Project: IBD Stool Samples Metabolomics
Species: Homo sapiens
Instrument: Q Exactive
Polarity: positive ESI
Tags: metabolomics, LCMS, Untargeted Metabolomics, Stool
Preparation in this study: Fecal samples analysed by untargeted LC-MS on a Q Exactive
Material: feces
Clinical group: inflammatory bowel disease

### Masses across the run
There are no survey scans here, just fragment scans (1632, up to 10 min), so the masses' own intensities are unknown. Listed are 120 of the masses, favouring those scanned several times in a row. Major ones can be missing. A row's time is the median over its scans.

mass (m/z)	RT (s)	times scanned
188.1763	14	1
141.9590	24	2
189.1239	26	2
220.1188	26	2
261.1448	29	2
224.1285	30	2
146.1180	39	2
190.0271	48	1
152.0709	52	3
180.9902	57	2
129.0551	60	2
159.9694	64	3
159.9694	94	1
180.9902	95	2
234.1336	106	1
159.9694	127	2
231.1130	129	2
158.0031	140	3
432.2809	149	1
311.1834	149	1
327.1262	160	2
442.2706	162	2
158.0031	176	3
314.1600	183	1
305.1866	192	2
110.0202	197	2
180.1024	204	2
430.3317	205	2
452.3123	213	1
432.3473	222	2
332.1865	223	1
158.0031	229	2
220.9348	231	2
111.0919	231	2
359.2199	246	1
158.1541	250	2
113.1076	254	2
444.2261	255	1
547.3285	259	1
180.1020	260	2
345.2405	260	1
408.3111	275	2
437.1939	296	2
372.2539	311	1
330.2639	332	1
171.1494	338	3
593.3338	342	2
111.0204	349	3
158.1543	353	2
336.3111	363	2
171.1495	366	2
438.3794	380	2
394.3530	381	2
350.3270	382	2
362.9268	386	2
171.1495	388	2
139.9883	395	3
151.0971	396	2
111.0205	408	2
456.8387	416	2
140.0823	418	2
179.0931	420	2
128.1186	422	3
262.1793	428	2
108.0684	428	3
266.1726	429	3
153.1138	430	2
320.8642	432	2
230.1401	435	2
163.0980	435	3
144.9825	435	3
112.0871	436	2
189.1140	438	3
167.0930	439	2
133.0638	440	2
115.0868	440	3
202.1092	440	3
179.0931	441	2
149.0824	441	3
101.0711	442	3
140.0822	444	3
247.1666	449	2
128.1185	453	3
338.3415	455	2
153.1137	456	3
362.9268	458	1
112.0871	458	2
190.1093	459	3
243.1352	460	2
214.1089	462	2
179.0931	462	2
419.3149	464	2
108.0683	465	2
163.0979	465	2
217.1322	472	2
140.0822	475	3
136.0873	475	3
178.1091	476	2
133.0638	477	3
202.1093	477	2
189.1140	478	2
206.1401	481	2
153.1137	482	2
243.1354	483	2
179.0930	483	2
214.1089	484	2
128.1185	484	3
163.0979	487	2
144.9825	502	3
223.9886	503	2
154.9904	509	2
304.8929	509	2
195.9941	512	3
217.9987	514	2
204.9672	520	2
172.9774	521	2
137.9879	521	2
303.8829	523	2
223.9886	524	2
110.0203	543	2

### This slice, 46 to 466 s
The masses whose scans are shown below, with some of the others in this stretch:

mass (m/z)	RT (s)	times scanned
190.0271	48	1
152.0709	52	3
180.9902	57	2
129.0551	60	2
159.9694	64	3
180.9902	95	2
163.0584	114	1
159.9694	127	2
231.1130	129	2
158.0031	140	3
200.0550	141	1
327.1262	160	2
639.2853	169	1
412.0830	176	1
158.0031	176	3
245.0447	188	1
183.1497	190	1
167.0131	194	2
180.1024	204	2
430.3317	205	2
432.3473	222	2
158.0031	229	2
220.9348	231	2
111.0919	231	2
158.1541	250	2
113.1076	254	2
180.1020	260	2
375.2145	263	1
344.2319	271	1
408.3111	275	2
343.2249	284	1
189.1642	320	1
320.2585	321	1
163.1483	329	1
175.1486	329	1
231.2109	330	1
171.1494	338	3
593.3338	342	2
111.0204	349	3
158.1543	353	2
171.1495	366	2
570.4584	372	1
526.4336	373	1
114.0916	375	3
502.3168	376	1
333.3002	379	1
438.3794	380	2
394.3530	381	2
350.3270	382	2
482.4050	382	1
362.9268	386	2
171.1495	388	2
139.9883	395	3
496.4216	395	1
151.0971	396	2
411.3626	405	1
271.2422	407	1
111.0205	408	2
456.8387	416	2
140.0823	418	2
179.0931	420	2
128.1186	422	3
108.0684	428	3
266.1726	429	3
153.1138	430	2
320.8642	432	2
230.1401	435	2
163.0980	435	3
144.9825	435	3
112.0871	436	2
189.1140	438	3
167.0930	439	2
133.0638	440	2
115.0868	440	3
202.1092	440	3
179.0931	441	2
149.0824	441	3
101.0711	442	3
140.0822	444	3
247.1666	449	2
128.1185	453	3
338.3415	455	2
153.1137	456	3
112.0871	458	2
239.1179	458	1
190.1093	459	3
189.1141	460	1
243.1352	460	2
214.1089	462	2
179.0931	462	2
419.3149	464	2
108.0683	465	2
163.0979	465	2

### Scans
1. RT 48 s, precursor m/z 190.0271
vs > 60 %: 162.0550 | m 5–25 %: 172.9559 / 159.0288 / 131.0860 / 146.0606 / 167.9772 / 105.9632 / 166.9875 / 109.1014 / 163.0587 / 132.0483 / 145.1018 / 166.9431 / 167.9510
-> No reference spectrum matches. No confident formula.

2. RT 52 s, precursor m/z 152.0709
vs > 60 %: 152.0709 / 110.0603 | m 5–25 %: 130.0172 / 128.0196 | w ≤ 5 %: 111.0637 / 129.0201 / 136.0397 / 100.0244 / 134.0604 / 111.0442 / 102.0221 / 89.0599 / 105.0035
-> [M+H]+ of C8H9NO2: Acetaminophen, CC(=O)Nc1ccc(O)cc1. Confidence 0.93. Class: Phenols.
Annotated peaks: 152.0709 precursor; 110.0603 C6H8NO+ loss of C2H2O
Structure candidates for C8H9NO2 [M+H]+, most likely first: Acetaminophen, CC(=O)Nc1ccc(O)cc1: 0.93; something else: 0.07

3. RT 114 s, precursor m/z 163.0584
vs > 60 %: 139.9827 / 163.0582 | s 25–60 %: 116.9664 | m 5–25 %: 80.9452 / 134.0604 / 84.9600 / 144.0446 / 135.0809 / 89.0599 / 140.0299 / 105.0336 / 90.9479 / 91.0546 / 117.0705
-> Ion formula probably C9H8NO2+. What was isolated is the M+1 isotope of that ion.

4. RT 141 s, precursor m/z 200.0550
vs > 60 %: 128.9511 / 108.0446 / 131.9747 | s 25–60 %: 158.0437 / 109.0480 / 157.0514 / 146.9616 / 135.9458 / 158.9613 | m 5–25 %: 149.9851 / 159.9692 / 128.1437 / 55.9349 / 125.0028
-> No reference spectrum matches. No confident formula. Neutral losses: C2H2O to 158.0437. Fragments with one fitting formula: 108.0446 C6H6NO+.

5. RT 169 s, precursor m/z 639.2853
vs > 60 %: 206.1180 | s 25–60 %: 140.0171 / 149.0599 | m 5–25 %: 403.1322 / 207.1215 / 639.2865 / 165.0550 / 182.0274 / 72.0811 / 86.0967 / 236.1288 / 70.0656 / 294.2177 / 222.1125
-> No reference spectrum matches. No confident formula. Fragments with one fitting formula: 86.0967 C5H12N+, 72.0811 C4H10N+, 70.0656 C4H8N+.

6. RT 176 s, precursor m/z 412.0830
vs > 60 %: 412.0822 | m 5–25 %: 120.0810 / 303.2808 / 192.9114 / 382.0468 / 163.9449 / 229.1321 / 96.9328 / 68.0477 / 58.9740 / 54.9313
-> Composition C19H19NNaO6S+; not identified further. This ion alone may not settle the call.

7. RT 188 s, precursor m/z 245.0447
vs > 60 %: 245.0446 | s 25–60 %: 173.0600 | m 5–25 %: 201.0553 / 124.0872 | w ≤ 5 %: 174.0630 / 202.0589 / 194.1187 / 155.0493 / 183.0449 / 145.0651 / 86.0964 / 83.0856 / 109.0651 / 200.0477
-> C13H9O5+; most likely C13H8O5 as [M+H]+. No structure assigned. Confidence 0.77.
Annotated peaks: 245.0446 precursor; 201.0553 C12H9O3+ loss of CO2; 183.0449 C12H7O2+ loss of CH2O3; 173.0600 C11H9O2+ loss of C2O3; 155.0493 C11H7O+ loss of C2H2O4; 145.0651 C10H9O+ loss of C3O4

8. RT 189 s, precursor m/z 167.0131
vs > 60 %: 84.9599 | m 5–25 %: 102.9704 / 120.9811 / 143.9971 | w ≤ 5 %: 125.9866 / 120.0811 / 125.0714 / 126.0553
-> Likely inorganic or metal-containing ion. Confidence 0.80.

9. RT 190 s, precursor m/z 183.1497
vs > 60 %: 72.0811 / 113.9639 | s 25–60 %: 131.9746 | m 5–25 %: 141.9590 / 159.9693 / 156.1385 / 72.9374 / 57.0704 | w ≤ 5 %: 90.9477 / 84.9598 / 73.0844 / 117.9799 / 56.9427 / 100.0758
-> C10H19N2O+; most likely C10H18N2O as [M+H]+. No structure assigned. Some main peaks are unassigned, so the spectrum may be mixed.

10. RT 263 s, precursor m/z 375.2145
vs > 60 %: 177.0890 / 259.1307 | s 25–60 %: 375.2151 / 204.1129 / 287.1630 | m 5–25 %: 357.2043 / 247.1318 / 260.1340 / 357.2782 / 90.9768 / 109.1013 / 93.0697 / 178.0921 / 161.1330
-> Ion formula probably C20H32NaO5+. Confidence 0.66.
Annotated peaks: 375.2151 precursor; 357.2043 C20H30NaO4+ loss of H2O; 287.1630 C16H24NaO3+ loss of C4H8O2; 259.1307 C14H20NaO3+; 247.1318 C13H20NaO3+; 177.0890 C9H14NaO2+; 161.1330 C12H17+; 109.1013 C8H13+; 93.0697 C7H9+

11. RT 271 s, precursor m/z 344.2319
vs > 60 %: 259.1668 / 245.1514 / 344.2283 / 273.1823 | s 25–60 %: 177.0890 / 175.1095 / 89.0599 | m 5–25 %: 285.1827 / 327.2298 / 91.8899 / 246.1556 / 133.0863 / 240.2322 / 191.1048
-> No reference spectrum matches. No confident formula. Fragments with one fitting formula: 133.0863 C6H13O3+, 89.0599 C4H9O2+. Often a marker: 89.0599 (polyethylene glycol unit); isomers are possible.

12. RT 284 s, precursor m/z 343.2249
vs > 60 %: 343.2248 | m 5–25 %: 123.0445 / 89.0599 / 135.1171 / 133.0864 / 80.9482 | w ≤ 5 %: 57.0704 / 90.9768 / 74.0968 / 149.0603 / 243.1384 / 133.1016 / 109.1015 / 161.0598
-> Ion formula probably C20H32NaO3+. This ion alone may not settle the call. Confidence 0.62.
Annotated peaks: 343.2248 precursor; 161.0598 C10H9O2+; 149.0603 C9H9O2+; 135.1171 C10H15+; 133.1016 C10H13+; 123.0445 C7H7O2+; 109.1015 C8H13+; 57.0704 C4H9+

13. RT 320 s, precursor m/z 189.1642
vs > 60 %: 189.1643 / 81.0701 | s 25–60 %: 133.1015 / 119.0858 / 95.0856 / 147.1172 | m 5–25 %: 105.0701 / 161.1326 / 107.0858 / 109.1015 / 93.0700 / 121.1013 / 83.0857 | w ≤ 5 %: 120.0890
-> Composition C14H21+; not identified further. Confidence 1.00.
Annotated peaks: 189.1643 precursor; 161.1326 C12H17+ loss of C2H4; 147.1172 C11H15+ loss of C3H6; 133.1015 C10H13+ loss of C4H8; 121.1013 C9H13+ loss of C5H8; 119.0858 C9H11+ loss of C5H10; 109.1015 C8H13+ loss of C6H8; 107.0858 C8H11+ loss of C6H10; 105.0701 C8H9+ loss of C6H12; 95.0856 C7H11+ loss of C7H10; 93.0700 C7H9+ loss of C7H12; 83.0857 C6H11+; 81.0701 C6H9+

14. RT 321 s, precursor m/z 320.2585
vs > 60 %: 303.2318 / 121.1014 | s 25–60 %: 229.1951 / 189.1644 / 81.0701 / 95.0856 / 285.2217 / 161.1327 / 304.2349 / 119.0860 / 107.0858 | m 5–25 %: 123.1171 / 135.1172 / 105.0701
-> Composition C20H34NO2+; not identified further. Confidence 0.99.
Annotated peaks: 303.2318 C20H31O2+ loss of NH3; 285.2217 C20H29O+ loss of H2O + NH3; 229.1951 C17H25+ loss of C3H9NO2; 189.1644 C14H21+; 161.1327 C12H17+; 135.1172 C10H15+; 123.1171 C9H15+; 121.1014 C9H13+; 119.0860 C9H11+; 107.0858 C8H11+; 105.0701 C8H9+; 95.0856 C7H11+; 81.0701 C6H9+

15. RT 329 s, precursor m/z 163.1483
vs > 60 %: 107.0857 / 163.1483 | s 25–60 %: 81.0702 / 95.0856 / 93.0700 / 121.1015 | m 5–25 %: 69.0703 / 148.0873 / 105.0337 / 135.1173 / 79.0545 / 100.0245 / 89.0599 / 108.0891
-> Composition C12H19+; not identified further. Confidence 1.00.
Annotated peaks: 163.1483 precursor; 135.1173 C10H15+ loss of C2H4; 121.1015 C9H13+ loss of C3H6; 107.0857 C8H11+ loss of C4H8; 95.0856 C7H11+ loss of C5H8; 93.0700 C7H9+ loss of C5H10; 81.0702 C6H9+ loss of C6H10; 79.0545 C6H7+ loss of C6H12; 69.0703 C5H9+ loss of C7H10

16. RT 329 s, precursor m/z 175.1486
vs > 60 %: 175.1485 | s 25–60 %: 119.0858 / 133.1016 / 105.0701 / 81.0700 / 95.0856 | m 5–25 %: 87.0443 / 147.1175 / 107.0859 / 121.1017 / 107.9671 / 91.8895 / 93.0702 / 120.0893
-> Composition C13H19+; not identified further. Confidence 0.97.
Annotated peaks: 175.1485 precursor; 147.1175 C11H15+ loss of C2H4; 133.1016 C10H13+ loss of C3H6; 121.1017 C9H13+ loss of C4H6; 119.0858 C9H11+ loss of C4H8; 107.0859 C8H11+ loss of C5H8; 105.0701 C8H9+ loss of C5H10; 95.0856 C7H11+ loss of C6H8; 93.0702 C7H9+ loss of C6H10; 81.0700 C6H9+ loss of C7H10

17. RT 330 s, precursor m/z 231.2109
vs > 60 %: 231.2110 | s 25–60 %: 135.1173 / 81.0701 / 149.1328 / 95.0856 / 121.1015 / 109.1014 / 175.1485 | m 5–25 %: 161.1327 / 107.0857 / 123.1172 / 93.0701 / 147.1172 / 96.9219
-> Composition C17H27+; not identified further. Confidence 1.00.
Annotated peaks: 231.2110 precursor; 175.1485 C13H19+ loss of C4H8; 161.1327 C12H17+ loss of C5H10; 149.1328 C11H17+ loss of C6H10; 147.1172 C11H15+ loss of C6H12; 135.1173 C10H15+ loss of C7H12; 123.1172 C9H15+; 121.1015 C9H13+; 109.1014 C8H13+; 107.0857 C8H11+; 95.0856 C7H11+; 93.0701 C7H9+; 81.0701 C6H9+

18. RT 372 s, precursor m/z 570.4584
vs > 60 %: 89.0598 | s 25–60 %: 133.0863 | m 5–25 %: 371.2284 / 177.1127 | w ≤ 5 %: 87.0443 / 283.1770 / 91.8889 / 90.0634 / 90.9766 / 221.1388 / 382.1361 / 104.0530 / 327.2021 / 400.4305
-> C29H64NO9+; most likely C29H60O9 as [M+NH4]+. No structure assigned. Confidence 0.96. Class: Organooxygen compounds.
Annotated peaks: 371.2284 C16H35O9+; 177.1127 C8H17O4+; 133.0863 C6H13O3+; 89.0598 C4H9O2+; 87.0443 C4H7O2+
Structure candidates for C29H60O9 [M+NH4]+, most likely first: CCCCCCCCCCCC(C)OCCOCCOCCOCCOCCOCCOCCOCCO: 0.26; CCCCCCCCCCCCCOCCOCCOCCOCCOCCOCCOCCOCCO: 0.14; CCCCCCCCCCC(CC)OCCOCCOCCOCCOCCOCCOCCOCCO (in silico): 0.04; CCCCCCC(CCCCCC)OCCOCCOCCOCCOCCOCCOCCOCCO (in silico): 0.03; something else: 0.53

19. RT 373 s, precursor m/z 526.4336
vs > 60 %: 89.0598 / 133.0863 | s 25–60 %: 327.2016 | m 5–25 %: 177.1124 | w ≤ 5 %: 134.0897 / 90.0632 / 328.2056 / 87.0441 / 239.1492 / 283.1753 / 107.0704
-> C27H60NO8+; most likely C27H56O8 as [M+NH4]+. No structure assigned. Confidence 0.98. Class: Organooxygen compounds.
Annotated peaks: 327.2016 C14H31O8+
Structure candidates for C27H56O8 [M+NH4]+, most likely first: CCCCCCCCCCCCCOCCOCCOCCOCCOCCOCCOCCO: 0.19; CCCCCCCCCCCC(C)OCCOCCOCCOCCOCCOCCOCCO (in silico): 0.10; something else: 0.71

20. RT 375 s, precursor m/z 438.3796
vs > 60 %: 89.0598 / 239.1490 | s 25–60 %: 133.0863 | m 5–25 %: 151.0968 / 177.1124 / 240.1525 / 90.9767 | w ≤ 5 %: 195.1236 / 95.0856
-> C23H52NO6+; most likely C23H48O6 as [M+NH4]+. No structure assigned. Confidence 0.94. Class: Organooxygen compounds.
Annotated peaks: 239.1490 C10H23O6+; 195.1236 C8H19O5+; 151.0968 C6H15O4+
Structure candidates for C23H48O6 [M+NH4]+, most likely first: 2-[2-[2-[2-(2-tridecoxyethoxy)ethoxy]ethoxy]ethoxy]ethanol, CCCCCCCCCCCCCOCCOCCOCCOCCOCCO: 0.22; CCCCCCCCCCCC(C)OCCOCCOCCOCCOCCO (in silico): 0.05; something else: 0.73

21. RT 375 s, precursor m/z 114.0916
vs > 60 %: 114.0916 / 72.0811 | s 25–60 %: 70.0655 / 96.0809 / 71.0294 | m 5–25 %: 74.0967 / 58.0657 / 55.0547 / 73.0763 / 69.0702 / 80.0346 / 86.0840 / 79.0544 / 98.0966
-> Composition C6H12NO+; not identified further. Confidence 1.00.
Annotated peaks: 114.0916 precursor; 96.0809 C6H10N+ loss of H2O; 79.0544 C6H7+ loss of H2O + NH3; 72.0811 C4H10N+ loss of C2H2O; 70.0655 C4H8N+ loss of C2H4O; 69.0702 C5H9+ loss of CH3NO; 58.0657 C3H8N+ loss of C3H4O; 55.0547 C4H7+ loss of C2H5NO

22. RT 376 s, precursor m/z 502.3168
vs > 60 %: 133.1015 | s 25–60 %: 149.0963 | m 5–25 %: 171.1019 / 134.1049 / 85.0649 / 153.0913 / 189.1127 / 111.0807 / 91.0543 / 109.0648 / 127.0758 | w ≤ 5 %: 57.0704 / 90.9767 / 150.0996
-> Level 3: C29H40O6 | [M+NH4]+ | CCCc1ccc(C2OC(C(O)CO)C3OC(c4ccc(CCC)cc4)OC(CCC)C3O2)cc1 or isomer. Compound class: Benzene and substituted derivatives.
Annotated peaks: 189.1127 C9H17O4+; 171.1019 C9H15O3+; 153.0913 C9H13O2+; 149.0963 C10H13O+; 133.1015 C10H13+; 109.0648 C7H9O+; 91.0543 C7H7+; 85.0649 C5H9O+

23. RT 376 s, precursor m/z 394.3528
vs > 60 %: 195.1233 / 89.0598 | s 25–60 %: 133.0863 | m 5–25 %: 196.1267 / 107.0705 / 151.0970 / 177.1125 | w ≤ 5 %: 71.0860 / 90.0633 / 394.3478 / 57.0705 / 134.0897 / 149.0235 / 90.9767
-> C21H48NO5+; most likely C21H44O5 as [M+NH4]+. No structure assigned. Confidence 0.98. Class: Organooxygen compounds.
Annotated peaks: 195.1233 C8H19O5+; 151.0970 C6H15O4+; 107.0705 C4H11O3+; 71.0860 C5H11+
Structure candidates for C21H44O5 [M+NH4]+, most likely first: 2-[2-[2-(2-tridecoxyethoxy)ethoxy]ethoxy]ethanol, CCCCCCCCCCCCCOCCOCCOCCOCCO: 0.13; 2-[2-[2-(2-tridecan-7-yloxyethoxy)ethoxy]ethoxy]ethanol, CCCCCCC(CCCCCC)OCCOCCOCCOCCO: 0.06; CCCCCCCCCCCC(C)OCCOCCOCCOCCO (in silico): 0.04; something else: 0.77

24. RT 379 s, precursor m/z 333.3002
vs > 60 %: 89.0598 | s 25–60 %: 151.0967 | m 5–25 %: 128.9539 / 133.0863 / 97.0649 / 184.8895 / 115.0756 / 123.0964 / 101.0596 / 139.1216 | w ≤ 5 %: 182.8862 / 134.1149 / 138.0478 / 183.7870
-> Tentatively 2-[2-(2-tridecoxyethoxy)ethoxy]ethanol, CCCCCCCCCCCCCOCCOCCOCCO or a related isomer (C19H40O4, [M+H]+). Confidence 0.68. Class: Organooxygen compounds.
Annotated peaks: 151.0967 C6H15O4+; 115.0756 C6H11O2+; 101.0596 C5H9O2+; 97.0649 C6H9O+

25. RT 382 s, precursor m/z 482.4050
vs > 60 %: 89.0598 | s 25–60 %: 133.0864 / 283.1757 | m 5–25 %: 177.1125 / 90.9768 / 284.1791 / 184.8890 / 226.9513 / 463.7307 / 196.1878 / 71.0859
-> C25H56NO7+; most likely C25H52O7 as [M+NH4]+. No structure assigned. Confidence 0.90. Class: Organooxygen compounds.
Annotated peaks: 283.1757 C12H27O7+; 71.0859 C5H11+
Structure candidates for C25H52O7 [M+NH4]+, most likely first: CCCCCCCCCCCCCOCCOCCOCCOCCOCCOCCO: 0.28; CCCCCCCCCCCC(C)OCCOCCOCCOCCOCCOCCO (in silico): 0.06; something else: 0.66

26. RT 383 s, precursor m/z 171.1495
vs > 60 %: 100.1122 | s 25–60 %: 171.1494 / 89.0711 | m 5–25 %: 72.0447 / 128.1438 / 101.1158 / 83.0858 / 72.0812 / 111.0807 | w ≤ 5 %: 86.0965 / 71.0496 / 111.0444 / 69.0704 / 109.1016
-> C9H19N2O+; most likely C9H18N2O as [M+H]+. No structure assigned. Confidence 0.92.
Annotated peaks: 171.1494 precursor; 128.1438 C8H18N+ loss of HNCO; 111.0807 C7H11O+ loss of C2H8N2; 100.1122 C6H14N+ loss of C3H5NO; 89.0711 C3H9N2O+ loss of C6H10; 83.0858 C6H11+ loss of C3H8N2O; 72.0812 C4H10N+ loss of C5H9NO; 72.0447 C3H6NO+ loss of C6H13N
Structure candidates for C9H18N2O [M+H]+, most likely first: 3-amino-N-cyclohexylpropanamide, NCCC(=O)NC1CCCCC1: 0.04; 1-Cyclohexyl-3-ethylurea, CCNC(=O)NC1CCCCC1: 0.04; 2-amino-N-cyclohexylpropanamide, CC(N)C(=O)NC1CCCCC1: 0.03; something else: 0.89

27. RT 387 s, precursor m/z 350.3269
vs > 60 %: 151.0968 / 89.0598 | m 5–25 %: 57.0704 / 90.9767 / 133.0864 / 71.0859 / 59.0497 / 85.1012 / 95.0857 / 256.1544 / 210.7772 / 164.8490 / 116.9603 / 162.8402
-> Comes out with scan 24, and together they fit one molecule, C19H40O4, as [M+H]+ there and [M+NH4]+ here. So this ion is probably C19H44NO4+.
Annotated peaks: 151.0968 C6H15O4+; 95.0857 C7H11+; 85.1012 C6H13+; 71.0859 C5H11+; 59.0497 C3H7O+; 57.0704 C4H9+
Structure candidates for C19H40O4 [M+NH4]+, most likely first: 2-[2-(2-tridecoxyethoxy)ethoxy]ethanol, CCCCCCCCCCCCCOCCOCCOCCO: 0.50; 2-[2-(2-tridecan-2-yloxyethoxy)ethoxy]ethanol, CCCCCCCCCCCC(C)OCCOCCOCCO: 0.09; something else: 0.41

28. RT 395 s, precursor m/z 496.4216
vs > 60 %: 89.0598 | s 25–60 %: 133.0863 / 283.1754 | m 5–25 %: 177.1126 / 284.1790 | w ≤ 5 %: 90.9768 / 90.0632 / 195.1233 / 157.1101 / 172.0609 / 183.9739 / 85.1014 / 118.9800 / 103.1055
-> C26H58NO7+; most likely C26H54O7 as [M+NH4]+. No structure assigned. Confidence 0.90. Class: Organooxygen compounds.
Annotated peaks: 283.1754 C12H27O7+

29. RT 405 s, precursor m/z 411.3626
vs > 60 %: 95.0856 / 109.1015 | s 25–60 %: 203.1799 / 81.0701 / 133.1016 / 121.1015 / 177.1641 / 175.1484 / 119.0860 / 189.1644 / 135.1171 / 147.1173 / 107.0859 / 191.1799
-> Composition C29H47O+; not identified further. Confidence 0.99. Class: Prenol lipids.
Annotated peaks: 203.1799 C15H23+; 191.1799 C14H23+; 189.1644 C14H21+; 177.1641 C13H21+; 175.1484 C13H19+; 147.1173 C11H15+; 135.1171 C10H15+; 133.1016 C10H13+; 121.1015 C9H13+; 119.0860 C9H11+; 109.1015 C8H13+; 107.0859 C8H11+; 95.0856 C7H11+; 81.0701 C6H9+

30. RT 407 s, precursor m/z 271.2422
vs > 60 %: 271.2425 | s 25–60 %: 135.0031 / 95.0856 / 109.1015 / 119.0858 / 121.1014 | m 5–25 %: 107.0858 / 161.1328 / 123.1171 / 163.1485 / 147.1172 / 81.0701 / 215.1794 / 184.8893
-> Composition C20H31+; not identified further. Confidence 1.00.
Annotated peaks: 271.2425 precursor; 215.1794 C16H23+ loss of C4H8; 163.1485 C12H19+; 161.1328 C12H17+; 147.1172 C11H15+; 123.1171 C9H15+; 121.1014 C9H13+; 119.0858 C9H11+; 109.1015 C8H13+; 107.0858 C8H11+; 95.0856 C7H11+; 81.0701 C6H9+

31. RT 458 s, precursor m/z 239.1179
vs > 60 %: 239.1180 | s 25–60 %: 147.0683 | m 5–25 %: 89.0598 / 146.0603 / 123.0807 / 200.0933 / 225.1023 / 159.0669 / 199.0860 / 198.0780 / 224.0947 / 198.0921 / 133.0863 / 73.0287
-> Ion formula probably C15H15N2O+. A better scan would help confirm this.

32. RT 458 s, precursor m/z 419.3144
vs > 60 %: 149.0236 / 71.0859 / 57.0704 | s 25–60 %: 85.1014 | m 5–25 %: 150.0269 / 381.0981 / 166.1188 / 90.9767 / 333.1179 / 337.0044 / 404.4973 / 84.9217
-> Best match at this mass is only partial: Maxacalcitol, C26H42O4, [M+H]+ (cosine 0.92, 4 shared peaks). No confident formula. Fragments with one fitting formula: 85.1014 C6H13+, 71.0859 C5H11+, 57.0704 C4H9+.

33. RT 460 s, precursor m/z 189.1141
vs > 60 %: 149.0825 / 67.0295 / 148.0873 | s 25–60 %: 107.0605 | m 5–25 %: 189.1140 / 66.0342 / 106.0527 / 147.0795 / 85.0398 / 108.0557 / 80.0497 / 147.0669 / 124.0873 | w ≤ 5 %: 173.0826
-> Ion formula probably C10H13N4+. Confidence 0.69.
Annotated peaks: 189.1140 precursor; 173.0826 C9H9N4+ loss of CH4; 149.0825 C7H9N4+ loss of C3H4; 148.0873 C8H10N3+ loss of C2H3N; 147.0669 C7H7N4+ loss of C3H6; 124.0873 C6H10N3+ loss of C4H3N; 108.0557 C5H6N3+ loss of C5H7N; 107.0605 C6H7N2+ loss of C4H6N2; 80.0497 C5H6N+; 67.0295 C3H3N2+; 66.0342 C4H4N+

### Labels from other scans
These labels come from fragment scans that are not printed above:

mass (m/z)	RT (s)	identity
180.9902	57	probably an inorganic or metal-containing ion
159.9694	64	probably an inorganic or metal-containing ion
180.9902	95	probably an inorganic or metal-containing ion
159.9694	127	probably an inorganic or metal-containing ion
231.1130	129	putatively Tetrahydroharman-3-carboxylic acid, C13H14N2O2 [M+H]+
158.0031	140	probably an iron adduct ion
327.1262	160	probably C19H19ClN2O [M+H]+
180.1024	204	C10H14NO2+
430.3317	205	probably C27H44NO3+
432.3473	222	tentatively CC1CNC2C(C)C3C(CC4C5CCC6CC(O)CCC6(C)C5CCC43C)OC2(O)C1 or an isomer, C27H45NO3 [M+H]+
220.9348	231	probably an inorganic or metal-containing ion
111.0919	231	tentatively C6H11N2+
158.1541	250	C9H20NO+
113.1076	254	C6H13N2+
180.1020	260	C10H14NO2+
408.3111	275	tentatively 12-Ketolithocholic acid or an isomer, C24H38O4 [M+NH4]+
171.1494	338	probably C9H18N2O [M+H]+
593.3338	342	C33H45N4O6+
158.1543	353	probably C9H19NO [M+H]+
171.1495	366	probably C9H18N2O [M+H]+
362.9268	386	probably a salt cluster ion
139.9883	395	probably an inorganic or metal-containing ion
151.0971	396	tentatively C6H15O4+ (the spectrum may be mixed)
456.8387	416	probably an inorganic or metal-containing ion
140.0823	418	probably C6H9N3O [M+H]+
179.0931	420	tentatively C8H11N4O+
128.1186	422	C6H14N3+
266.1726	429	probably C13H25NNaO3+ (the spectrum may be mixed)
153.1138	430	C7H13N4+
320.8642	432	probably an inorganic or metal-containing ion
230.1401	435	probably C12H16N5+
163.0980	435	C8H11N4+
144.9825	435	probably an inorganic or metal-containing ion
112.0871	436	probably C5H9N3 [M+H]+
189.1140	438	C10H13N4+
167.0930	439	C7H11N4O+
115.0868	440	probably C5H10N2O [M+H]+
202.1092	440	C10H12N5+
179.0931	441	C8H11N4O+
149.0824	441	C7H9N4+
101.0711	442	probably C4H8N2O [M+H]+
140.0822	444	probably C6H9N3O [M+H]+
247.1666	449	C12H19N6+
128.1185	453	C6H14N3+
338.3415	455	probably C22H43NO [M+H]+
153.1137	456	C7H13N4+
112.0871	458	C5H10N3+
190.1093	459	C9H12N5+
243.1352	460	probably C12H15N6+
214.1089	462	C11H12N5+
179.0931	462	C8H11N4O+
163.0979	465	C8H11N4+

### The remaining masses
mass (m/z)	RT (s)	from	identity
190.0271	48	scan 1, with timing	probably [M+K]+ of the molecule that gives 152.0709 (Acetaminophen)
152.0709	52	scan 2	Acetaminophen, C8H9NO2 [M+H]+
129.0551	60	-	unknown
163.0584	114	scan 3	perhaps an isotope peak of C9H8NO2+
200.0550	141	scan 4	unknown
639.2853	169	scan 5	unknown
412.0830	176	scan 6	probably C19H19NNaO6S+
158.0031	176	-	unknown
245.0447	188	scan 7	probably C13H8O5 [M+H]+
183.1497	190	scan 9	probably C10H18N2O [M+H]+ (the spectrum may be mixed)
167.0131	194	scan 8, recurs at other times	probably an inorganic or metal-containing ion (perhaps background, or a peak's tail)
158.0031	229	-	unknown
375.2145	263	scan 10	tentatively C20H32NaO5+
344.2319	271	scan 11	unknown
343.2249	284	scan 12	tentatively C20H32NaO3+
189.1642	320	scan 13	C14H21+
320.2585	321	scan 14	C20H34NO2+
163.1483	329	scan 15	C12H19+
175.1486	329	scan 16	C13H19+
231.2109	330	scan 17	C17H27+
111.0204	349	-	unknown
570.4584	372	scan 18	probably C29H60O9 [M+NH4]+
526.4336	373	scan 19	probably C27H56O8 [M+NH4]+
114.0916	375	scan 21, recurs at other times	C6H12NO+ (perhaps background, or a peak's tail)
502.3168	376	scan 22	tentatively CCCc1ccc(C2OC(C(O)CO)C3OC(c4ccc(CCC)cc4)OC(CCC)C3O2)cc1 or an isomer, C29H40O6 [M+NH4]+
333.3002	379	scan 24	tentatively 2-[2-(2-tridecoxyethoxy)ethoxy]ethanol or an isomer, C19H40O4 [M+H]+, usually a lab contaminant
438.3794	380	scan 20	probably C23H48O6 [M+NH4]+
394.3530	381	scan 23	probably C21H44O5 [M+NH4]+
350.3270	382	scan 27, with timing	probably [M+NH4]+ of the molecule that gives 333.3002 (tentatively 2-[2-(2-tridecoxyethoxy)ethoxy]ethanol or an isomer), usually a lab contaminant
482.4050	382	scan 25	probably C25H52O7 [M+NH4]+
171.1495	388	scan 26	probably C9H18N2O [M+H]+
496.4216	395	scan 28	probably C26H54O7 [M+NH4]+
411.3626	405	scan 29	C29H47O+
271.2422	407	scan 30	C20H31+
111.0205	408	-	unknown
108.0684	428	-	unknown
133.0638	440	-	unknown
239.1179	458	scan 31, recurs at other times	tentatively C15H15N2O+ (perhaps background, or a peak's tail)
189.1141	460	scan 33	tentatively C10H13N4+
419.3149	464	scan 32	unknown
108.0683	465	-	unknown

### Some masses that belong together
- At 52 s, 2 masses probably come from one molecule, Acetaminophen (C8H9NO2): 152.0709 [M+H]+ and 190.0271 [M+K]+.
- At 379 s, 2 masses probably come from one molecule, tentatively 2-[2-(2-tridecoxyethoxy)ethoxy]ethanol or an isomer (C19H40O4), usually a lab contaminant: 333.3002 [M+H]+ and 350.3270 [M+NH4]+.